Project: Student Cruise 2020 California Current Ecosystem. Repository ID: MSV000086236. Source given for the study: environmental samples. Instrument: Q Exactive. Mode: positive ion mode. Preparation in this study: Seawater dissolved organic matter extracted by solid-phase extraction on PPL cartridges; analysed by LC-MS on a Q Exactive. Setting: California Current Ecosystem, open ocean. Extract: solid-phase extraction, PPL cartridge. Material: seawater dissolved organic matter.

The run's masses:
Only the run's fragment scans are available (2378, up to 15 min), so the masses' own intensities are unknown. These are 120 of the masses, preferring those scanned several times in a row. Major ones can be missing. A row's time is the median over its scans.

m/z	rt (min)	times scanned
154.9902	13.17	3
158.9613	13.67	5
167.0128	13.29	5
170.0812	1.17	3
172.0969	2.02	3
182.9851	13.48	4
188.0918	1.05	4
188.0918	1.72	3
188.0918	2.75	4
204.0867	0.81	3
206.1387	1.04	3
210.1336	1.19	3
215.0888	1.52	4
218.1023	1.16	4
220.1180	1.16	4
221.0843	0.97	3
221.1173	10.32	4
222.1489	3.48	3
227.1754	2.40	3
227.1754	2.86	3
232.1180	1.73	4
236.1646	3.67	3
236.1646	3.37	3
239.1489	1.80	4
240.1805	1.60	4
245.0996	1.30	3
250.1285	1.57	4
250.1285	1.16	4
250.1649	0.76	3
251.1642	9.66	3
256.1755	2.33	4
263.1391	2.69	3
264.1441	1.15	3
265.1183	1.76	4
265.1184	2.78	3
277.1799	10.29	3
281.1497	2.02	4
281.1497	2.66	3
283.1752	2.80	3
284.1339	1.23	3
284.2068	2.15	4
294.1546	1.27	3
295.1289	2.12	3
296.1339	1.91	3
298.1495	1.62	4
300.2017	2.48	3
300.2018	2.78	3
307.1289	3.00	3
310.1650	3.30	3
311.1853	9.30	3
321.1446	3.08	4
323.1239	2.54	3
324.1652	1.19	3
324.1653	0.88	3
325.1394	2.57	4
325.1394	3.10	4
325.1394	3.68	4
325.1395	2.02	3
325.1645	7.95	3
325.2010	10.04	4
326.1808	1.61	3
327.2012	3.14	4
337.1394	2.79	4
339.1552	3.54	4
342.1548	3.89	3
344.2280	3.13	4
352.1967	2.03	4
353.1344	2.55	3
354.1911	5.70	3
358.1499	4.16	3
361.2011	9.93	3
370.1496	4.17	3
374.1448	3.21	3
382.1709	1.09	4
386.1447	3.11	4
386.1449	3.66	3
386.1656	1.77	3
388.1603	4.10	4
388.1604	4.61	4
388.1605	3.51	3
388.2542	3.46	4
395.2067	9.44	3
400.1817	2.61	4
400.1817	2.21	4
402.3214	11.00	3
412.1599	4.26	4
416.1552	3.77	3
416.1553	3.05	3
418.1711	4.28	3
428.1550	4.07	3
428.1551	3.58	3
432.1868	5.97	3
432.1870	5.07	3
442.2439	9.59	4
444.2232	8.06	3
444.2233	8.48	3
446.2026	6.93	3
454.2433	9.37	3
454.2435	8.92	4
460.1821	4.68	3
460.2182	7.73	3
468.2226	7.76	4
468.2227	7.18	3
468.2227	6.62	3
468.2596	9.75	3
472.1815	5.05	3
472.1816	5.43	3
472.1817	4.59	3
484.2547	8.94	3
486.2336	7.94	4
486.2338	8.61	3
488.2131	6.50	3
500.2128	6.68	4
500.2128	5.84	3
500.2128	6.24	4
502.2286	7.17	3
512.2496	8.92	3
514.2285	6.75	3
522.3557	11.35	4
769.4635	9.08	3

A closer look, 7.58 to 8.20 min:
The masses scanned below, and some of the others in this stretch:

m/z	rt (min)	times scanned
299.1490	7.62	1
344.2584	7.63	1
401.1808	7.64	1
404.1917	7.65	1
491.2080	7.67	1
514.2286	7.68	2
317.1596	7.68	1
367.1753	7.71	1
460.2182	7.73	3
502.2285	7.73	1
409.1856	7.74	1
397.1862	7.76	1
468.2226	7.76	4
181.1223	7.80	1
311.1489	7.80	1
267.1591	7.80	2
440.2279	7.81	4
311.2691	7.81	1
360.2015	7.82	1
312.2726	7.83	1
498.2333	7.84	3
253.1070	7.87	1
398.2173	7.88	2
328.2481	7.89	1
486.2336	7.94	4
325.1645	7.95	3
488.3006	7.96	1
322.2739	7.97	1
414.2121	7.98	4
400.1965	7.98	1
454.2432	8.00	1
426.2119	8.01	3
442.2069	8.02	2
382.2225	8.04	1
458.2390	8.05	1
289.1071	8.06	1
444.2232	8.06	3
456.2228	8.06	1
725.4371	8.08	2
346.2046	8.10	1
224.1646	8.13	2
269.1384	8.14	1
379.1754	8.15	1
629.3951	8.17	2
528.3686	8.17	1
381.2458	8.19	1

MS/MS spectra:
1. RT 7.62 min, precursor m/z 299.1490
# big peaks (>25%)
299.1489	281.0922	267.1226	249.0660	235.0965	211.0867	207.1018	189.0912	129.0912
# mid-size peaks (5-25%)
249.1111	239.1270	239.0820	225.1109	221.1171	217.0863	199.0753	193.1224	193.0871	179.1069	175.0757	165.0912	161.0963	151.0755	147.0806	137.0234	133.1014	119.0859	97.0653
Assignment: Tentative composition C15H23O6+.
Fragment ions: 97.0653: C6H9O+; 119.0859: C9H11+; 129.0912: C7H13O2+; 133.1014: C10H13+; 137.0234: C7H5O3+; 147.0806: C10H11O+; 151.0755: C9H11O2+; 161.0963: C11H13O+; 165.0912: C10H13O2+; 179.1069: C11H15O2+; 189.0912: C12H13O2+; 193.0871: C11H13O3+; 193.1224: C12H17O2+; 199.0753: C13H11O2+; 207.1018: C12H15O3+ loss of C3H8O3; 217.0863: C13H13O3+; 221.1171: C13H17O3+ loss of C2H6O3; 235.0965: C13H15O4+; 267.1226: C14H19O5+ loss of CH4O; 299.1489: C15H23O6+ (precursor)

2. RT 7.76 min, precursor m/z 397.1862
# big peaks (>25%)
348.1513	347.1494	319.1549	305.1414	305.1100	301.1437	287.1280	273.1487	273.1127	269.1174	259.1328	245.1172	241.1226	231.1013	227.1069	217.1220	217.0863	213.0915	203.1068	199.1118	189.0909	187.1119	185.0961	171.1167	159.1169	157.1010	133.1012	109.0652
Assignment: C20H29O8+; most likely C20H28O8 as [M+H]+. No structure assigned.
Fragment ions: 109.0652: C7H9O+; 133.1012: C10H13+; 157.1010: C12H13+; 159.1169: C12H15+; 171.1167: C13H15+; 185.0961: C13H13O+; 187.1119: C13H15O+; 189.0909: C12H13O2+; 199.1118: C14H15O+; 203.1068: C13H15O2+; 213.0915: C14H13O2+; 217.0863: C13H13O3+; 217.1220: C14H17O2+; 231.1013: C14H15O3+; 245.1172: C15H17O3+; 259.1328: C16H19O3+; 269.1174: C17H17O3+; 273.1487: C17H21O3+; 287.1280: C17H19O4+; 301.1437: C18H21O4+; 319.1549: C18H23O5+ loss of C2H6O3; 347.1494: C19H23O6+

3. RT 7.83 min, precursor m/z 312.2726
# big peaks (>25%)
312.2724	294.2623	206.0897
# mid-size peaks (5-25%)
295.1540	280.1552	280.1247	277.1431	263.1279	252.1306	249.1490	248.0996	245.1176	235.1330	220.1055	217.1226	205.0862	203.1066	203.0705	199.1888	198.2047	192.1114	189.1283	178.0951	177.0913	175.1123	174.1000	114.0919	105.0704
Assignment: Tentative composition C18H35N2O2+. The selected precursor is its M+1 isotope peak.

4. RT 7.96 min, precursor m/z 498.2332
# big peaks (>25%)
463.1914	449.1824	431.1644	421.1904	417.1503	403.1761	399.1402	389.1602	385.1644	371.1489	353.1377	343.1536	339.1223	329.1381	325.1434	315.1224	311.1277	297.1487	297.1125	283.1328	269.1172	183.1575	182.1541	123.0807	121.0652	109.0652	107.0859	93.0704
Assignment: Ion formula C24H36NO10+; adduct and structure open.
Fragment ions: 93.0704: C7H9+; 107.0859: C8H11+; 109.0652: C7H9O+; 121.0652: C8H9O+; 123.0807: C8H11O+; 182.1541: C11H20NO+; 269.1172: C17H17O3+; 371.1489: C21H23O6+; 385.1644: C22H25O6+; 389.1602: C21H25O7+; 403.1761: C22H27O7+; 449.1824: C23H29O9+

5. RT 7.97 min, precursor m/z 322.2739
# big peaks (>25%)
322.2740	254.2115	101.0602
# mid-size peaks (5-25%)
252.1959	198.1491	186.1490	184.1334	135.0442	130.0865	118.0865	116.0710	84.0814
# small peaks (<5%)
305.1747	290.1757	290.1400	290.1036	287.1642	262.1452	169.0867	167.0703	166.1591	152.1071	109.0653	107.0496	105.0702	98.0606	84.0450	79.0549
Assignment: C20H36NO2+; most likely C20H35NO2 as [M+H]+. No structure assigned.
Fragment ions: 79.0549: C6H7+; 84.0450: C4H6NO+; 84.0814: C5H10N+; 98.0606: C5H8NO+; 101.0602: C5H9O2+; 105.0702: C8H9+; 107.0496: C7H7O+; 109.0653: C7H9O+; 116.0710: C5H10NO2+; 118.0865: C5H12NO2+; 130.0865: C6H12NO2+; 135.0442: C8H7O2+; 152.1071: C9H14NO+; 166.1591: C11H20N+; 184.1334: C10H18NO2+; 186.1490: C10H20NO2+; 198.1491: C11H20NO2+; 252.1959: C15H26NO2+ loss of C5H10; 254.2115: C15H28NO2+ loss of C5H8; 322.2740: C20H36NO2+ (precursor)

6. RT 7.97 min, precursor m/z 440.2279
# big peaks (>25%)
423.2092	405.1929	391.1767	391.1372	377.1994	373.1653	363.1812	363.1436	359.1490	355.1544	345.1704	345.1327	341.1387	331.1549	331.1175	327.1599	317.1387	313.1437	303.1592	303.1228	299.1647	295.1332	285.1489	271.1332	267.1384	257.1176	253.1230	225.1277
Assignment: C22H34NO8+; most likely C22H30O8 as [M+NH4]+. No structure assigned.
Fragment ions: 225.1277: C16H17O+; 295.1332: C19H19O3+; 299.1647: C19H23O3+; 303.1592: C18H23O4+; 313.1437: C19H21O4+; 327.1599: C20H23O4+; 331.1549: C19H23O5+; 341.1387: C20H21O5+; 345.1704: C20H25O5+; 355.1544: C21H23O5+; 359.1490: C20H23O6+; 363.1812: C20H27O6+ loss of C2H7NO2; 373.1653: C21H25O6+; 391.1767: C21H27O7+; 405.1929: C22H29O7+ loss of H2O + NH3

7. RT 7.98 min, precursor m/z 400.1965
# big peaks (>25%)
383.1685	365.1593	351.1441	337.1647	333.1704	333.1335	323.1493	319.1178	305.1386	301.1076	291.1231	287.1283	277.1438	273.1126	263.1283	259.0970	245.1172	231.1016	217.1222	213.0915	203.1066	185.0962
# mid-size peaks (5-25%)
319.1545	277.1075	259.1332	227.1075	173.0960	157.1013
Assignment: C19H30NO8+; most likely C19H26O8 as [M+NH4]+. No structure assigned.
Fragment ions: 157.1013: C12H13+; 173.0960: C12H13O+; 185.0962: C13H13O+; 203.1066: C13H15O2+; 213.0915: C14H13O2+; 217.1222: C14H17O2+; 259.1332: C16H19O3+; 263.1283: C15H19O4+; 273.1126: C16H17O4+; 277.1438: C16H21O4+; 287.1283: C17H19O4+; 291.1231: C16H19O5+; 301.1076: C17H17O5+; 305.1386: C17H21O5+; 319.1178: C17H19O6+; 319.1545: C18H23O5+; 323.1493: C17H23O6+ loss of C2H7NO2; 333.1335: C18H21O6+; 337.1647: C18H25O6+ loss of CH5NO2; 351.1441: C18H23O7+; 365.1593: C19H25O7+ loss of H2O + NH3

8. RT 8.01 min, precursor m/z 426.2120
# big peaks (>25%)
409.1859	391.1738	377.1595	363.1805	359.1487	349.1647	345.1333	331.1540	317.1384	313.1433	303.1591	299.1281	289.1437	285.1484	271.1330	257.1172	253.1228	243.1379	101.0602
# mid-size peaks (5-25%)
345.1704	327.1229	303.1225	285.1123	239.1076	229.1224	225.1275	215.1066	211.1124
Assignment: C21H32NO8+; most likely C21H28O8 as [M+NH4]+. No structure assigned.
Fragment ions: 101.0602: C5H9O2+; 211.1124: C15H15O+; 215.1066: C14H15O2+; 225.1275: C16H17O+; 229.1224: C15H17O2+; 243.1379: C16H19O2+; 285.1484: C18H21O3+; 289.1437: C17H21O4+; 299.1281: C18H19O4+; 303.1591: C18H23O4+; 313.1433: C19H21O4+; 317.1384: C18H21O5+; 327.1229: C19H19O5+; 331.1540: C19H23O5+; 345.1333: C19H21O6+; 345.1704: C20H25O5+; 349.1647: C19H25O6+ loss of C2H7NO2; 359.1487: C20H23O6+; 363.1805: C20H27O6+ loss of CH5NO2; 377.1595: C20H25O7+; 409.1859: C21H29O8+ loss of NH3

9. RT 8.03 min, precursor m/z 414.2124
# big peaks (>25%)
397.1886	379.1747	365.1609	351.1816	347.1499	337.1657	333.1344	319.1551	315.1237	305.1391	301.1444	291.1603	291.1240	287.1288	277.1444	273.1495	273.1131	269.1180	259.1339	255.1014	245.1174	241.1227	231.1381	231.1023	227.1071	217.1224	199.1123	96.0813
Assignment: Ion formula C20H32NO8+; adduct and structure open.
Fragment ions: 199.1123: C14H15O+; 217.1224: C14H17O2+; 227.1071: C15H15O2+; 231.1381: C15H19O2+; 269.1180: C17H17O3+; 273.1495: C17H21O3+; 277.1444: C16H21O4+; 287.1288: C17H19O4+; 291.1603: C17H23O4+; 301.1444: C18H21O4+; 305.1391: C17H21O5+; 315.1237: C18H19O5+; 319.1551: C18H23O5+; 333.1344: C18H21O6+; 337.1657: C18H25O6+ loss of C2H7NO2; 347.1499: C19H23O6+; 351.1816: C19H27O6+ loss of CH5NO2; 365.1609: C19H25O7+

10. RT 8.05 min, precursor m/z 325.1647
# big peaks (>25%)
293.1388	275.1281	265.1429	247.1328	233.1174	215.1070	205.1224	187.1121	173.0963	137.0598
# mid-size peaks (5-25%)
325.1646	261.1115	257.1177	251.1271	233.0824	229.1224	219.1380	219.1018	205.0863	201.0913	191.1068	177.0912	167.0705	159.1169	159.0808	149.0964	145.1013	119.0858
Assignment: C17H25O6+; most likely C17H24O6 as [M+H]+. No structure assigned.
Fragment ions: 119.0858: C9H11+; 137.0598: C8H9O2+; 145.1013: C11H13+; 149.0964: C10H13O+; 159.0808: C11H11O+; 159.1169: C12H15+; 167.0705: C9H11O3+; 173.0963: C12H13O+; 177.0912: C11H13O2+; 187.1121: C13H15O+; 191.1068: C12H15O2+; 205.0863: C12H13O3+; 205.1224: C13H17O2+; 215.1070: C14H15O2+; 219.1018: C13H15O3+; 219.1380: C14H19O2+; 229.1224: C15H17O2+; 233.1174: C14H17O3+ loss of C3H8O3; 247.1328: C15H19O3+ loss of C2H6O3; 257.1177: C16H17O3+; 275.1281: C16H19O4+; 293.1388: C16H21O5+ loss of CH4O; 325.1646: C17H25O6+ (precursor)

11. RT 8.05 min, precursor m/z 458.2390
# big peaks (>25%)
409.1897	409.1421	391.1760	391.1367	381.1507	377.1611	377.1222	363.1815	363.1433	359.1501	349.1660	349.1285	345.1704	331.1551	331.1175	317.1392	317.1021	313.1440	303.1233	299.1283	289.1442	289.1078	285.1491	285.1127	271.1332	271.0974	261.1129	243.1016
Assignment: C22H36NO9+; most likely C22H32O9 as [M+NH4]+. No structure assigned. Some main peaks are unassigned, so the spectrum may be mixed.

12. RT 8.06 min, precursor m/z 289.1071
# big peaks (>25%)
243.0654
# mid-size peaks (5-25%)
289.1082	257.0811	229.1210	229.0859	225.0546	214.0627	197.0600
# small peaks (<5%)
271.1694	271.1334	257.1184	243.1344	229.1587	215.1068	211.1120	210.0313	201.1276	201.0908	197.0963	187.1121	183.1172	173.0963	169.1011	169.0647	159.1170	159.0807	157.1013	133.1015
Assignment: Ion formula C16H17O5+; adduct and structure open.
Fragment ions: 197.0600: C13H9O2+ loss of C3H8O3; 225.0546: C14H9O3+; 229.0859: C14H13O3+ loss of C2H4O2; 243.0654: C14H11O4+ loss of C2H6O; 257.0811: C15H13O4+ loss of CH4O; 289.1082: C16H17O5+ (precursor)

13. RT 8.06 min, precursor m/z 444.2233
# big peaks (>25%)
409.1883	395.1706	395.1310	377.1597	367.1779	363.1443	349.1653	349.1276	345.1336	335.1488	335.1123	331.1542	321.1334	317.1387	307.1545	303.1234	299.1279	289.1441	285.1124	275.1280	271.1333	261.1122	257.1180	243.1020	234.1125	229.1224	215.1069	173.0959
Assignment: Ion formula C21H34NO9+; adduct and structure open.
Fragment ions: 173.0959: C12H13O+; 215.1069: C14H15O2+; 229.1224: C15H17O2+; 234.1125: C13H16NO3+; 243.1020: C15H15O3+; 299.1279: C18H19O4+; 307.1545: C17H23O5+; 317.1387: C18H21O5+; 331.1542: C19H23O5+; 335.1488: C18H23O6+; 345.1336: C19H21O6+; 349.1653: C19H25O6+; 363.1443: C19H23O7+; 377.1597: C20H25O7+; 395.1706: C20H27O8+

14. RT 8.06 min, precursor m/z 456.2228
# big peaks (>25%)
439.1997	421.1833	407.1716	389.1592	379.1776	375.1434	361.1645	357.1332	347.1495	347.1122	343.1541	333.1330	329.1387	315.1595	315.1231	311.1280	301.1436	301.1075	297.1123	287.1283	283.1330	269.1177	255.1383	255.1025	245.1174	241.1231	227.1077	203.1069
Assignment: C22H34NO9+; most likely C22H30O9 as [M+NH4]+. No structure assigned.
Fragment ions: 203.1069: C13H15O2+; 227.1077: C15H15O2+; 241.1231: C16H17O2+; 245.1174: C15H17O3+; 311.1280: C19H19O4+; 315.1595: C19H23O4+; 329.1387: C19H21O5+; 343.1541: C20H23O5+; 347.1495: C19H23O6+; 357.1332: C20H21O6+; 361.1645: C20H25O6+; 407.1716: C21H27O8+

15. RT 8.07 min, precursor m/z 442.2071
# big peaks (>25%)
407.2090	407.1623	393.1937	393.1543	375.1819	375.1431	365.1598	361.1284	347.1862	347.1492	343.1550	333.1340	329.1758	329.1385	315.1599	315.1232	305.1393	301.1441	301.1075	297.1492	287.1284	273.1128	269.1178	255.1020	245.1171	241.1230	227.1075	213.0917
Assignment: C21H32NO9+; most likely C21H28O9 as [M+NH4]+. No structure assigned.
Fragment ions: 213.0917: C14H13O2+; 227.1075: C15H15O2+; 241.1230: C16H17O2+; 245.1171: C15H17O3+; 297.1492: C19H21O3+; 301.1441: C18H21O4+; 305.1393: C17H21O5+; 315.1232: C18H19O5+; 315.1599: C19H23O4+; 329.1385: C19H21O5+; 329.1758: C20H25O4+; 333.1340: C18H21O6+; 343.1550: C20H23O5+; 347.1492: C19H23O6+; 347.1862: C20H27O5+ loss of CH5NO4; 361.1284: C19H21O7+; 365.1598: C19H25O7+ loss of C2H7NO2; 393.1543: C20H25O8+

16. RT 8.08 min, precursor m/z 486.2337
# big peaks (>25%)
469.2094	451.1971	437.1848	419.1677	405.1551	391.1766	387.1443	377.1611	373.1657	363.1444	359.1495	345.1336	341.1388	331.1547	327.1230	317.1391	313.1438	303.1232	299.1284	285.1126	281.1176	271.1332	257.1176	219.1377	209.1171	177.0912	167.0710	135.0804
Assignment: C23H36NO10+; most likely C23H32O10 as [M+NH4]+. No structure assigned.
Fragment ions: 135.0804: C9H11O+; 167.0710: C9H11O3+; 177.0912: C11H13O2+; 209.1171: C12H17O3+; 219.1377: C14H19O2+; 257.1176: C16H17O3+; 341.1388: C20H21O5+; 359.1495: C20H23O6+; 373.1657: C21H25O6+; 377.1611: C20H25O7+; 387.1443: C21H23O7+; 391.1766: C21H27O7+; 405.1551: C21H25O8+; 451.1971: C23H31O9+ loss of H2O + NH3

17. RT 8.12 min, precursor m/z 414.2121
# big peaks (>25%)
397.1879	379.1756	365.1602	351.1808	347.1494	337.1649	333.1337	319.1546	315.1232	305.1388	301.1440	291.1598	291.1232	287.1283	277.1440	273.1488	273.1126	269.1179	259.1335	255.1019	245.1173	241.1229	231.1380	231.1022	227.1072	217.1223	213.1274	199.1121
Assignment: C20H32NO8+; most likely C20H28O8 as [M+NH4]+. No structure assigned.
Fragment ions: 199.1121: C14H15O+; 213.1274: C15H17O+; 217.1223: C14H17O2+; 227.1072: C15H15O2+; 231.1380: C15H19O2+; 269.1179: C17H17O3+; 273.1488: C17H21O3+; 277.1440: C16H21O4+; 287.1283: C17H19O4+; 291.1598: C17H23O4+; 301.1440: C18H21O4+; 305.1388: C17H21O5+; 315.1232: C18H19O5+; 319.1546: C18H23O5+; 333.1337: C18H21O6+; 337.1649: C18H25O6+ loss of C2H7NO2; 347.1494: C19H23O6+; 351.1808: C19H27O6+ loss of CH5NO2; 365.1602: C19H25O7+; 379.1756: C20H27O7+ loss of H2O + NH3

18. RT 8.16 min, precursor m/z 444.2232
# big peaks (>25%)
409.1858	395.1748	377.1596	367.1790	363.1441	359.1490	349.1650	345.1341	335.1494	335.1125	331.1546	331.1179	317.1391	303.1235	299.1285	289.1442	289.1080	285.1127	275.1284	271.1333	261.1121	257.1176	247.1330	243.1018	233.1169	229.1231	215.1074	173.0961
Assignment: C21H34NO9+; most likely C21H30O9 as [M+NH4]+. No structure assigned.
Fragment ions: 173.0961: C12H13O+; 215.1074: C14H15O2+; 229.1231: C15H17O2+; 233.1169: C14H17O3+; 243.1018: C15H15O3+; 247.1330: C15H19O3+; 299.1285: C18H19O4+; 317.1391: C18H21O5+; 331.1179: C18H19O6+; 331.1546: C19H23O5+; 335.1494: C18H23O6+; 345.1341: C19H21O6+; 349.1650: C19H25O6+; 359.1490: C20H23O6+; 363.1441: C19H23O7+; 377.1596: C20H25O7+; 409.1858: C21H29O8+ loss of H2O + NH3

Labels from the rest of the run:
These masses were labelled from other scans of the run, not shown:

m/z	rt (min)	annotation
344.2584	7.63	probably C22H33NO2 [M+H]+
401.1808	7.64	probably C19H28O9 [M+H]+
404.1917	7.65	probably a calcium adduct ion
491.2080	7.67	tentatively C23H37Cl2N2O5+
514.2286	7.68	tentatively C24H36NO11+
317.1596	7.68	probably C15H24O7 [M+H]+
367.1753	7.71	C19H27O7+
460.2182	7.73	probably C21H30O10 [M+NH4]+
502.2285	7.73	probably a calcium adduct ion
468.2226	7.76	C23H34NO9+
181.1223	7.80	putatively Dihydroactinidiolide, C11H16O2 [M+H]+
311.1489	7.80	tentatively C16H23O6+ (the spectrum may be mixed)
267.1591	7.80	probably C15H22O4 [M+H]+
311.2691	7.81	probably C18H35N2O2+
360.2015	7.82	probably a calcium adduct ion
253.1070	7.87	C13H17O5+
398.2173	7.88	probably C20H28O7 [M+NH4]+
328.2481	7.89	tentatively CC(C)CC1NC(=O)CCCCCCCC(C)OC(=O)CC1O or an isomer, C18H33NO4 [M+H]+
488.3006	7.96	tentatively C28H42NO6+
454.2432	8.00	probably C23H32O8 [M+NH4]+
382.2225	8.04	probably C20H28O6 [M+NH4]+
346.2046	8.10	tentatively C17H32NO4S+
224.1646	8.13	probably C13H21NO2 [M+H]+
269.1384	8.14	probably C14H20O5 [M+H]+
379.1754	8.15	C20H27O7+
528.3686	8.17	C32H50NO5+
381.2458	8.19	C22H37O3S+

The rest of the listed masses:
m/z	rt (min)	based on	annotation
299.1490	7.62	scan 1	tentatively C15H23O6+
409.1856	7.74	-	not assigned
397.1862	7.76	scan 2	probably C20H28O8 [M+H]+
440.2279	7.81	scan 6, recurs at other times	probably C22H30O8 [M+NH4]+ (perhaps background, or a peak's tail)
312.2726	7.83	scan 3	perhaps an isotope peak of C18H35N2O2+
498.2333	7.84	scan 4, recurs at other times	C24H36NO10+ (perhaps background, or a peak's tail)
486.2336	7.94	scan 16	probably C23H32O10 [M+NH4]+
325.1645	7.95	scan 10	probably C17H24O6 [M+H]+
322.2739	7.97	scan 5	probably C20H35NO2 [M+H]+
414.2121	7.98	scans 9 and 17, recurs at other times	probably C20H28O8 [M+NH4]+ (perhaps background, or a peak's tail)
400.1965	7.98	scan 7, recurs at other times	probably C19H26O8 [M+NH4]+ (perhaps background, or a peak's tail)
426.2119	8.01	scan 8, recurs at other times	probably C21H28O8 [M+NH4]+ (perhaps background, or a peak's tail)
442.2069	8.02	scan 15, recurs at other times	probably C21H28O9 [M+NH4]+ (perhaps background, or a peak's tail)
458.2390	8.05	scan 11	probably C22H32O9 [M+NH4]+ (the spectrum may be mixed)
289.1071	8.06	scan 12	C16H17O5+
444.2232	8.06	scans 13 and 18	probably C21H30O9 [M+NH4]+
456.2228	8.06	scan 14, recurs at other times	probably C22H30O9 [M+NH4]+ (perhaps background, or a peak's tail)
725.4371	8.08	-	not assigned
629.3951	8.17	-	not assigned